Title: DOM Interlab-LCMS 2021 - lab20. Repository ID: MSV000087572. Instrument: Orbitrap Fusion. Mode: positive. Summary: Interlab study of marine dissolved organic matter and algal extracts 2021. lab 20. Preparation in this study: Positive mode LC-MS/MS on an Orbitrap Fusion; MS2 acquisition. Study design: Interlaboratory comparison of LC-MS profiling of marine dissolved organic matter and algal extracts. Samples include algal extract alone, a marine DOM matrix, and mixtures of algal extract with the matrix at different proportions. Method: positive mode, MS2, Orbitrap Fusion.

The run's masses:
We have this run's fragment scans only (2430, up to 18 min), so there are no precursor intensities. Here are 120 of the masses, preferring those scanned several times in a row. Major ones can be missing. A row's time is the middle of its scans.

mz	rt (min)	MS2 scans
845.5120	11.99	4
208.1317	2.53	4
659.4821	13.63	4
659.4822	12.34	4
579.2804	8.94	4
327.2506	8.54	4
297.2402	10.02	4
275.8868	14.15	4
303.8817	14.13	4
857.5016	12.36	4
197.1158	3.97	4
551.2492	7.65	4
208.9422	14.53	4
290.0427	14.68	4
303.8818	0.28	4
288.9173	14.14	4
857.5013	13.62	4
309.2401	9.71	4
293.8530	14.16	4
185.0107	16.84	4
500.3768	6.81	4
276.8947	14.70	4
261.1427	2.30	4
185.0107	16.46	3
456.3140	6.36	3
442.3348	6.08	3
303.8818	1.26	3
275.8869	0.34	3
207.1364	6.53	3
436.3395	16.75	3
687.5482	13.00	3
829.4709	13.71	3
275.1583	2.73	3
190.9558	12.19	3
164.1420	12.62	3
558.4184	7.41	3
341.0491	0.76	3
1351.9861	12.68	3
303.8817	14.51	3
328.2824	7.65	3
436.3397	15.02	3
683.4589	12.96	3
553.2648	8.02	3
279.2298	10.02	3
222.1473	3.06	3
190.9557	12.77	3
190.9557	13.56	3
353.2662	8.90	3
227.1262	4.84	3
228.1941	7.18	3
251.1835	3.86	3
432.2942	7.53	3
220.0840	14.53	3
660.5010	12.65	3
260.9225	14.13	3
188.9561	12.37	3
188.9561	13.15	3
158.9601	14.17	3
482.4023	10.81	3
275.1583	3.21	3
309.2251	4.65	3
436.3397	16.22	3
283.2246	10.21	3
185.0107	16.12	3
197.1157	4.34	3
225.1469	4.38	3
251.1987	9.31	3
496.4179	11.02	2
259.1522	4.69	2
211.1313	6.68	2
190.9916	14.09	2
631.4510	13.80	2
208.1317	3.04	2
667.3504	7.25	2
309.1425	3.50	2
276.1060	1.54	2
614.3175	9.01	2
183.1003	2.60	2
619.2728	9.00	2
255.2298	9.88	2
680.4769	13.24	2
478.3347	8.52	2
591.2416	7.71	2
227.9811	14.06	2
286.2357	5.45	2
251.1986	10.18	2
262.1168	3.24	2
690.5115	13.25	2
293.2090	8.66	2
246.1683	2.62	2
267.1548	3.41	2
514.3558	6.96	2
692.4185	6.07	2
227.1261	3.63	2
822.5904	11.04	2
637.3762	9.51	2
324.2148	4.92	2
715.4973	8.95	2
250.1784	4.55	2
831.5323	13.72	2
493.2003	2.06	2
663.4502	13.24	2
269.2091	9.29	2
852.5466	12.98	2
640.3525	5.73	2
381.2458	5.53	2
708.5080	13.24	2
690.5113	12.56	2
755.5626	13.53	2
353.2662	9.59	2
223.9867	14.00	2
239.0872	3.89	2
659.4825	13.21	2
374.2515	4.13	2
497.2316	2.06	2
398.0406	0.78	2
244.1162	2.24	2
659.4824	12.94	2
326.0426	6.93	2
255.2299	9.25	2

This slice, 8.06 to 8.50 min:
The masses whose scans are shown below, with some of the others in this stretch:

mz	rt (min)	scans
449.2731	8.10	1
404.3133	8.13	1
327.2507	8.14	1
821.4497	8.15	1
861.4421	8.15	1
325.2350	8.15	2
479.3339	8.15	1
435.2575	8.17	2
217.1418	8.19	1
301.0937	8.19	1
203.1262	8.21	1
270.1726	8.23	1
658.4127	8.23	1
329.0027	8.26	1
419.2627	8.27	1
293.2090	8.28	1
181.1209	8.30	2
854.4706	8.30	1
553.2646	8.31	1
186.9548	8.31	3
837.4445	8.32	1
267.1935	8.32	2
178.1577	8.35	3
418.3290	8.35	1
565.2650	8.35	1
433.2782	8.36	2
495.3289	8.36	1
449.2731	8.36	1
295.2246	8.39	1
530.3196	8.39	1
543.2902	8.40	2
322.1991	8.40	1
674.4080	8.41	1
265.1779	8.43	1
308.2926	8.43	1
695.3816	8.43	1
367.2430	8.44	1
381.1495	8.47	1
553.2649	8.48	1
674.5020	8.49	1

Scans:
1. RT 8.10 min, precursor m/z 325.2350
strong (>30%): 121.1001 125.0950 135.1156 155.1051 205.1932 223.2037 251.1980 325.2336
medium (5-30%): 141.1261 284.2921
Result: Best ion formula, uncertain: C19H33O4+. (p = 0.84).
Peak assignments:
325.2336 precursor
251.1980 C16H27O2+
223.2037 C15H27O+
205.1932 C15H25+
155.1051 C9H15O2+
141.1261 C9H17O+
135.1156 C10H15+
125.0950 C8H13O+
121.1001 C9H13+

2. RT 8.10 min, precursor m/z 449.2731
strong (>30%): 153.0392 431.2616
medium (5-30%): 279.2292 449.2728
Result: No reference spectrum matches. Ranked ion formulas (unconfirmed): C23H37N4O5+, score 0.55. Top candidate: [M+H]+ of C23H36N4O5. Under C23H37N4O5+: fragment formulas: 431.2616 C23H35N4O4+, 279.2292 C18H31O2+, 153.0392 C5H5N4O2+. Mass differences fit H2O to 431.2616.

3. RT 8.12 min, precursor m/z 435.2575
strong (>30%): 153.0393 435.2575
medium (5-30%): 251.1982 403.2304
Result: Best ion formula, uncertain: C22H35N4O5+. (p = 0.53).
Peak assignments:
435.2575 precursor
403.2304 C21H31N4O4+
251.1982 C16H27O2+
153.0393 C5H5N4O2+

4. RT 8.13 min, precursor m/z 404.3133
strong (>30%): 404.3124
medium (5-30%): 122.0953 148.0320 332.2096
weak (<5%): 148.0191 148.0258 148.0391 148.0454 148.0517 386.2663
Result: Best ion formula, uncertain: C25H42NO3+.

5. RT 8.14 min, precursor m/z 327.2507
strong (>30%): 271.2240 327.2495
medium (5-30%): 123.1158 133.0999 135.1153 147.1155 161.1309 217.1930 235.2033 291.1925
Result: A weak lead: MG 16:2, C19H34O4, [M+H]+. (p = 0.54).
Peak assignments:
327.2495 precursor
271.2240 C16H31O3+
235.2033 C16H27O+
217.1930 C16H25+
161.1309 C12H17+
147.1155 C11H15+
135.1153 C10H15+
133.0999 C10H13+
123.1158 C9H15+

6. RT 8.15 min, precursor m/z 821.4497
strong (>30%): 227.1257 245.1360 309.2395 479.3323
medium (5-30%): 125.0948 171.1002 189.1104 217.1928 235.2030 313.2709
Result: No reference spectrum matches. No formula scored well. Fragments with one fitting formula: 171.1002 C9H15O3+, 125.0948 C8H13O+.

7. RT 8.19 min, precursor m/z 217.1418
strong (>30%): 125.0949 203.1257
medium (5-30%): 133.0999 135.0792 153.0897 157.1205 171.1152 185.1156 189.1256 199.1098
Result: C11H21O4+; most likely C11H20O4 as [M+H]+. No structure assigned. (p = 0.98).
Possible structures for C11H20O4 [M+H]+ (probability):
Dimethyl azelate, COC(=O)CCCCCCCC(=O)OC (0.46)
Undecanedioic acid, O=C(O)CCCCCCCCCC(=O)O (0.08)
10-Methoxy-10-oxodecanoic acid, COC(=O)CCCCCCCCC(=O)O (0.05)
something else (0.41)
Peak assignments:
203.1257 C10H19O4+
185.1156 C10H17O3+
157.1205 C9H17O2+
153.0897 C9H13O2+
135.0792 C9H11O+
133.0999 C10H13+
125.0949 C8H13O+

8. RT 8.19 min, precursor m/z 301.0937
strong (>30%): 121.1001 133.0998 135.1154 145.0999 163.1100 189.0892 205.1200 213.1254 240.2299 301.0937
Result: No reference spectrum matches. No formula scored well. Fragments with one fitting formula: 163.1100 C11H15O+, 145.0999 C11H13+, 135.1154 C10H15+, 133.0998 C10H13+, 121.1001 C9H13+.

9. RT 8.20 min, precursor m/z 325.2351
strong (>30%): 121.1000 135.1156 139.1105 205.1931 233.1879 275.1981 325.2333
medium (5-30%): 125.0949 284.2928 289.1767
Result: Best ion formula, uncertain: C19H33O4+. (p = 0.84).
Peak assignments:
325.2333 precursor
275.1981 C18H27O2+
233.1879 C16H25O+
205.1931 C15H25+
139.1105 C9H15O+
135.1156 C10H15+
125.0949 C8H13O+
121.1000 C9H13+

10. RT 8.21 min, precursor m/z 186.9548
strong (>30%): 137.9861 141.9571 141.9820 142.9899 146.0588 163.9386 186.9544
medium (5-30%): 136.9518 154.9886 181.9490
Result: Reads as inorganic or metal-containing ion. (p = 0.80)

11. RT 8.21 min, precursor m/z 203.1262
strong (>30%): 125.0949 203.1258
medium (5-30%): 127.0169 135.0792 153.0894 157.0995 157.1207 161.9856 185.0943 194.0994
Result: Ion formula C10H19O4+; adduct and structure open. This ion alone may not settle the call. (p = 0.96).
Peak assignments:
203.1258 precursor
157.1207 C9H17O2+
153.0894 C9H13O2+
135.0792 C9H11O+
125.0949 C8H13O+

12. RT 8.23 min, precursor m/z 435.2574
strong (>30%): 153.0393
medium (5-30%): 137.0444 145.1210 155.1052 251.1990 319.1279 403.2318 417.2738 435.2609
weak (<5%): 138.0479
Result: Best ion formula, uncertain: C22H35N4O5+. (p = 0.53).
Peak assignments:
435.2609 precursor
251.1990 C16H27O2+
155.1052 C9H15O2+
153.0393 C5H5N4O2+
145.1210 C8H17O2+
137.0444 C5H5N4O+

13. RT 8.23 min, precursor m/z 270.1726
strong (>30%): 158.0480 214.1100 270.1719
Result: C12H24N5S+; most likely C12H23N5S as [M+H]+. No structure assigned. (p = 0.82).
Possible structures for C12H23N5S [M+H]+ (probability):
CSc1nc(NCC(C)C)nc(NCC(C)C)n1 (0.07)
CSc1nc(NC(C)(C)C)nc(NC(C)(C)C)n1 (0.06)
something else (0.87)
Peak assignments:
270.1719 precursor
214.1100 C8H16N5S+

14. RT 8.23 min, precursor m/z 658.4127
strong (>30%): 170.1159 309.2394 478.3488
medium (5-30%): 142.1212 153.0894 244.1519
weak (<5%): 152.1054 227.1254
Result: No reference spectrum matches. Ranked ion formulas (unconfirmed): C34H60NO11+, score 0.12. Mass differences fit C6H12O6 to 478.3488. Fragments with one fitting formula: 170.1159 C9H16NO2+, 142.1212 C8H16NO+.

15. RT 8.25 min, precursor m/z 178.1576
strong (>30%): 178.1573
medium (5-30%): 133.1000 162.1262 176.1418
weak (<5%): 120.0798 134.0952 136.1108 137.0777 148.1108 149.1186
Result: C12H20N+; most likely C12H19N as [M+H]+. No structure assigned. (p = 0.98). Likely class: Benzene and substituted derivatives.
Possible structures for C12H19N [M+H]+ (probability):
2,6-Diisopropylaniline, CC(C)c1cccc(C(C)C)c1N (0.31)
something else (0.69)
Peak assignments:
178.1573 precursor
162.1262 C11H16N+
148.1108 C10H14N+
136.1108 C9H14N+
134.0952 C9H12N+
133.1000 C10H13+
120.0798 C8H10N+

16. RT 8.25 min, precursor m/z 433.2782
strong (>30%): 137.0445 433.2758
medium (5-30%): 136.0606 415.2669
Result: Best ion formula, uncertain: C23H37N4O4+. (p = 0.61).
Peak assignments:
433.2758 precursor
415.2669 C23H35N4O3+
137.0445 C5H5N4O+

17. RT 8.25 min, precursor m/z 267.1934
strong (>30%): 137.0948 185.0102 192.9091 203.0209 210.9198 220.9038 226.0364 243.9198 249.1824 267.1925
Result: C16H27O3+; most likely C16H26O3 as [M+H]+. No structure assigned. Much of the strong signal is not assigned to this ion.

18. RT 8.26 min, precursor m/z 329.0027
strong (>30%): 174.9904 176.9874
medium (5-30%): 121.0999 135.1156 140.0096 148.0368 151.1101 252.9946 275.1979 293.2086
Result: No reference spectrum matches. No formula scored well. Fragments with one fitting formula: 121.0999 C9H13+.

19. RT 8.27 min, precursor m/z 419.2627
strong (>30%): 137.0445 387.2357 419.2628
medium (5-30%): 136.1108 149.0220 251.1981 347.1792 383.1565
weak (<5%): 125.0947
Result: C22H35N4O4+; most likely C22H34N4O4 as [M+H]+. No structure assigned. (p = 0.82).
Peak assignments:
419.2628 precursor
387.2357 C21H31N4O3+
251.1981 C16H27O2+
149.0220 C8H5O3+
137.0445 C5H5N4O+
136.1108 C9H14N+
125.0947 C8H13O+

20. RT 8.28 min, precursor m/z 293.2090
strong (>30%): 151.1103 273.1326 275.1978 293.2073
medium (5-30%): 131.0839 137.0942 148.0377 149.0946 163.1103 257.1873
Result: Ion formula C18H29O3+; adduct and structure open. (p = 0.99).
Peak assignments:
293.2073 precursor
275.1978 C18H27O2+
257.1873 C18H25O+
163.1103 C11H15O+
151.1103 C10H15O+
149.0946 C10H13O+
137.0942 C9H13O+
131.0839 C10H11+

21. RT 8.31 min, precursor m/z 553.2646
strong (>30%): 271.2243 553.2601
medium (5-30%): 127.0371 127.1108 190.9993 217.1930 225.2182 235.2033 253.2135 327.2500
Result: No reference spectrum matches. No formula scored well. Fragments with one fitting formula: 127.1108 C8H15O+.

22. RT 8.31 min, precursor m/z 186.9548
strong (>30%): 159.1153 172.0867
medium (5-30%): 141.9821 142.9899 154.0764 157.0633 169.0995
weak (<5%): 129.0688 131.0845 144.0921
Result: Reads as inorganic or metal-containing ion. A better scan would help confirm this. (p = 0.78)

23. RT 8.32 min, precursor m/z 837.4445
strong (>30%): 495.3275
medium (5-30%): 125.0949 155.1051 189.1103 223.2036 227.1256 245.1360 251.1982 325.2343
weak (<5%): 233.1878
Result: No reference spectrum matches. No formula scored well. Fragments with one fitting formula: 155.1051 C9H15O2+, 125.0949 C8H13O+.

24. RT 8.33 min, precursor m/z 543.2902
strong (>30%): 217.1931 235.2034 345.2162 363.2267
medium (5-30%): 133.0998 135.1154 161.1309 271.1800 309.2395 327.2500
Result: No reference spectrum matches. Ranked ion formulas (unconfirmed): C24H48O11P+, score 0.22. Mass differences fit C6H12O6 to 363.2267. Fragments with one fitting formula: 161.1309 C12H17+, 135.1154 C10H15+, 133.0998 C10H13+.

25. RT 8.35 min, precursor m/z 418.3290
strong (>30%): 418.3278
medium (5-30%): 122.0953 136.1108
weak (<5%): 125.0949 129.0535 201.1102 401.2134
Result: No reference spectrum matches. Ranked ion formulas (unconfirmed): C26H44NO3+, score 0.78. Under C26H44NO3+: assigned ions: 136.1108 C9H14N+, 129.0535 C6H9O3+, 125.0949 C8H13O+, 122.0953 C8H12N+.

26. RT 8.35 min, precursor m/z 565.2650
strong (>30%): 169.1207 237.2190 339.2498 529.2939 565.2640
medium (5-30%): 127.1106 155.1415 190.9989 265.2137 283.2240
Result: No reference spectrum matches. No formula scored well. Fragments with one fitting formula: 169.1207 C10H17O2+, 155.1415 C10H19O+, 127.1106 C8H15O+.

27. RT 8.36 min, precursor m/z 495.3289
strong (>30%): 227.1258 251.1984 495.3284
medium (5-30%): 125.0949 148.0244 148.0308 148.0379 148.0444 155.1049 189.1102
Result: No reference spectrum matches. No formula scored well. Fragments with one fitting formula: 155.1049 C9H15O2+, 125.0949 C8H13O+.

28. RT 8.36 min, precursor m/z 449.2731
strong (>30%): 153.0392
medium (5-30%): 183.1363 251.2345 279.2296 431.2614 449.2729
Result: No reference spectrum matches. Ranked ion formulas (unconfirmed): C23H37N4O5+, score 0.50. Top candidate: [M+H]+ of C23H36N4O5. Under C23H37N4O5+: fragments: 431.2614 C23H35N4O4+, 279.2296 C18H31O2+, 251.2345 C17H31O+, 183.1363 C11H19O2+, 153.0392 C5H5N4O2+. Mass differences fit H2O to 431.2614.

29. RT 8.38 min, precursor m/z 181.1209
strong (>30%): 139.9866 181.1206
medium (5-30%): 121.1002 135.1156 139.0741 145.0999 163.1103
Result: Ion formula C11H17O2+; adduct and structure open.

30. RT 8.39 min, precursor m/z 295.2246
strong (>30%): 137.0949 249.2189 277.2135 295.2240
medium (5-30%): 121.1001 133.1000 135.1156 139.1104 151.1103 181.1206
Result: Ion formula C18H31O3+; adduct and structure open. (p = 1.00).
Peak assignments:
295.2240 precursor
277.2135 C18H29O2+
249.2189 C17H29O+
181.1206 C11H17O2+
151.1103 C10H15O+
139.1104 C9H15O+
137.0949 C9H13O+
135.1156 C10H15+
133.1000 C10H13+
121.1001 C9H13+

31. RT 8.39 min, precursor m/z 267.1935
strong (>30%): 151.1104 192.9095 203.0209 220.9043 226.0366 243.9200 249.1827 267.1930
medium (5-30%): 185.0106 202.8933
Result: C16H27O3+; most likely C16H26O3 as [M+H]+. No structure assigned.

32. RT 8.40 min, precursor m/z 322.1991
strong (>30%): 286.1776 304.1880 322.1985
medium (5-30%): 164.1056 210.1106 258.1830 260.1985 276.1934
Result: C18H28NO4+; most likely C18H27NO4 as [M+H]+. No structure assigned. (p = 0.99).
Peak assignments:
322.1985 precursor
304.1880 C18H26NO3+
286.1776 C18H24NO2+
276.1934 C17H26NO2+
260.1985 C17H26NO+
258.1830 C17H24NO+
210.1106 C11H16NO3+
164.1056 C10H14NO+

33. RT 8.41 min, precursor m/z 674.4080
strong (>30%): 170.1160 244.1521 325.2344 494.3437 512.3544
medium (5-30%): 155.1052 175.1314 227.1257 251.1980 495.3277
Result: Best ion formula, uncertain: C34H60NO12+. (p = 0.59).
Peak assignments:
512.3544 C28H50NO7+
495.3277 C28H47O7+
494.3437 C28H48NO6+
325.2344 C19H33O4+
251.1980 C16H27O2+
244.1521 C12H22NO4+
227.1257 C12H19O4+
175.1314 C9H19O3+
170.1160 C9H16NO2+
155.1052 C9H15O2+

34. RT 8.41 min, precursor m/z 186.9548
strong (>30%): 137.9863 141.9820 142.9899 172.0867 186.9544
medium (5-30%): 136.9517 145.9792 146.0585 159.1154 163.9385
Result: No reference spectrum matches. No formula scored well.

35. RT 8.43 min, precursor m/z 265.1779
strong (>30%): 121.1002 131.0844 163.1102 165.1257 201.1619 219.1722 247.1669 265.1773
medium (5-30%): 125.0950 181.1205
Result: Ion formula C16H25O3+; adduct and structure open. (p = 0.99).
Peak assignments:
265.1773 precursor
247.1669 C16H23O2+
219.1722 C15H23O+
201.1619 C15H21+
181.1205 C11H17O2+
165.1257 C11H17O+
163.1102 C11H15O+
131.0844 C10H11+
125.0950 C8H13O+
121.1002 C9H13+

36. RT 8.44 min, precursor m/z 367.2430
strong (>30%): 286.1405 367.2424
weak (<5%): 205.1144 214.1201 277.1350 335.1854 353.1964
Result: Best ion formula, uncertain: C19H36NaO5+. This ion alone may not settle the call.

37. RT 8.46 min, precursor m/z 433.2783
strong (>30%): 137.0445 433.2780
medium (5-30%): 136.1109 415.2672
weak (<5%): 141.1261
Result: Best ion formula, uncertain: C23H37N4O4+. (p = 0.61).
Peak assignments:
433.2780 precursor
415.2672 C23H35N4O3+
141.1261 C9H17O+
137.0445 C5H5N4O+
136.1109 C9H14N+

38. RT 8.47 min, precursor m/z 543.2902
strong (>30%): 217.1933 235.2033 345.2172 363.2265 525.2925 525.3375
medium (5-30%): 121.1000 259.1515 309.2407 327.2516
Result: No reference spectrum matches. No formula scored well. Mass differences fit C6H12O6 to 363.2265. Fragments with one fitting formula: 121.1000 C9H13+.

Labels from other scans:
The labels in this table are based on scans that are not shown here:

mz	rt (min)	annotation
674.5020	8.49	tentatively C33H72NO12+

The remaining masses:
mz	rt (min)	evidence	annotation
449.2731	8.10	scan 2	unassigned
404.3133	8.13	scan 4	tentatively C25H42NO3+
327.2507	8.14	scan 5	tentatively MG 16:2, C19H34O4 [M+H]+
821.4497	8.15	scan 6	unassigned
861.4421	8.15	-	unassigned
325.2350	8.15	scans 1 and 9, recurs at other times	tentatively C19H33O4+ (perhaps background, or a peak's tail)
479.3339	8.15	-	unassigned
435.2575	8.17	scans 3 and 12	tentatively C22H35N4O5+
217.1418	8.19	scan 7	probably C11H20O4 [M+H]+
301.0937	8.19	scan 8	unassigned
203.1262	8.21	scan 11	probably C10H19O4+
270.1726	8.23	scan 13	probably C12H23N5S [M+H]+
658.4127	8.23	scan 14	unassigned
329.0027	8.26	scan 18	unassigned
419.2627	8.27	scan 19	probably C22H34N4O4 [M+H]+
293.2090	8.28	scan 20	C18H29O3+
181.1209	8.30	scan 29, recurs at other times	probably C11H17O2+ (perhaps background, or a peak's tail)
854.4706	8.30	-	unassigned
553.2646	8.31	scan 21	unassigned
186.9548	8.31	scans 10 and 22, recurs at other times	probably an inorganic or metal-containing ion (perhaps background, or a peak's tail)
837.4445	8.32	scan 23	unassigned
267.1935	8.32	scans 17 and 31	probably C16H26O3 [M+H]+ (the spectrum may be mixed)
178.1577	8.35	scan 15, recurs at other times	probably C12H19N [M+H]+ (perhaps background, or a peak's tail)
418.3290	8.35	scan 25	unassigned
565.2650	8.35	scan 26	unassigned
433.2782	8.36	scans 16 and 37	tentatively C23H37N4O4+
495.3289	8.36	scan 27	unassigned
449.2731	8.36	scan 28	unassigned
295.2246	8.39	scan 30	C18H31O3+
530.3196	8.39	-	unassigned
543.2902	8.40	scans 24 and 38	unassigned
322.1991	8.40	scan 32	probably C18H27NO4 [M+H]+
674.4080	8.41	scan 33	tentatively C34H60NO12+
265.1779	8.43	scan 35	C16H25O3+
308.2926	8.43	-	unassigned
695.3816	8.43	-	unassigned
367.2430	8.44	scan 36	tentatively C19H36NaO5+
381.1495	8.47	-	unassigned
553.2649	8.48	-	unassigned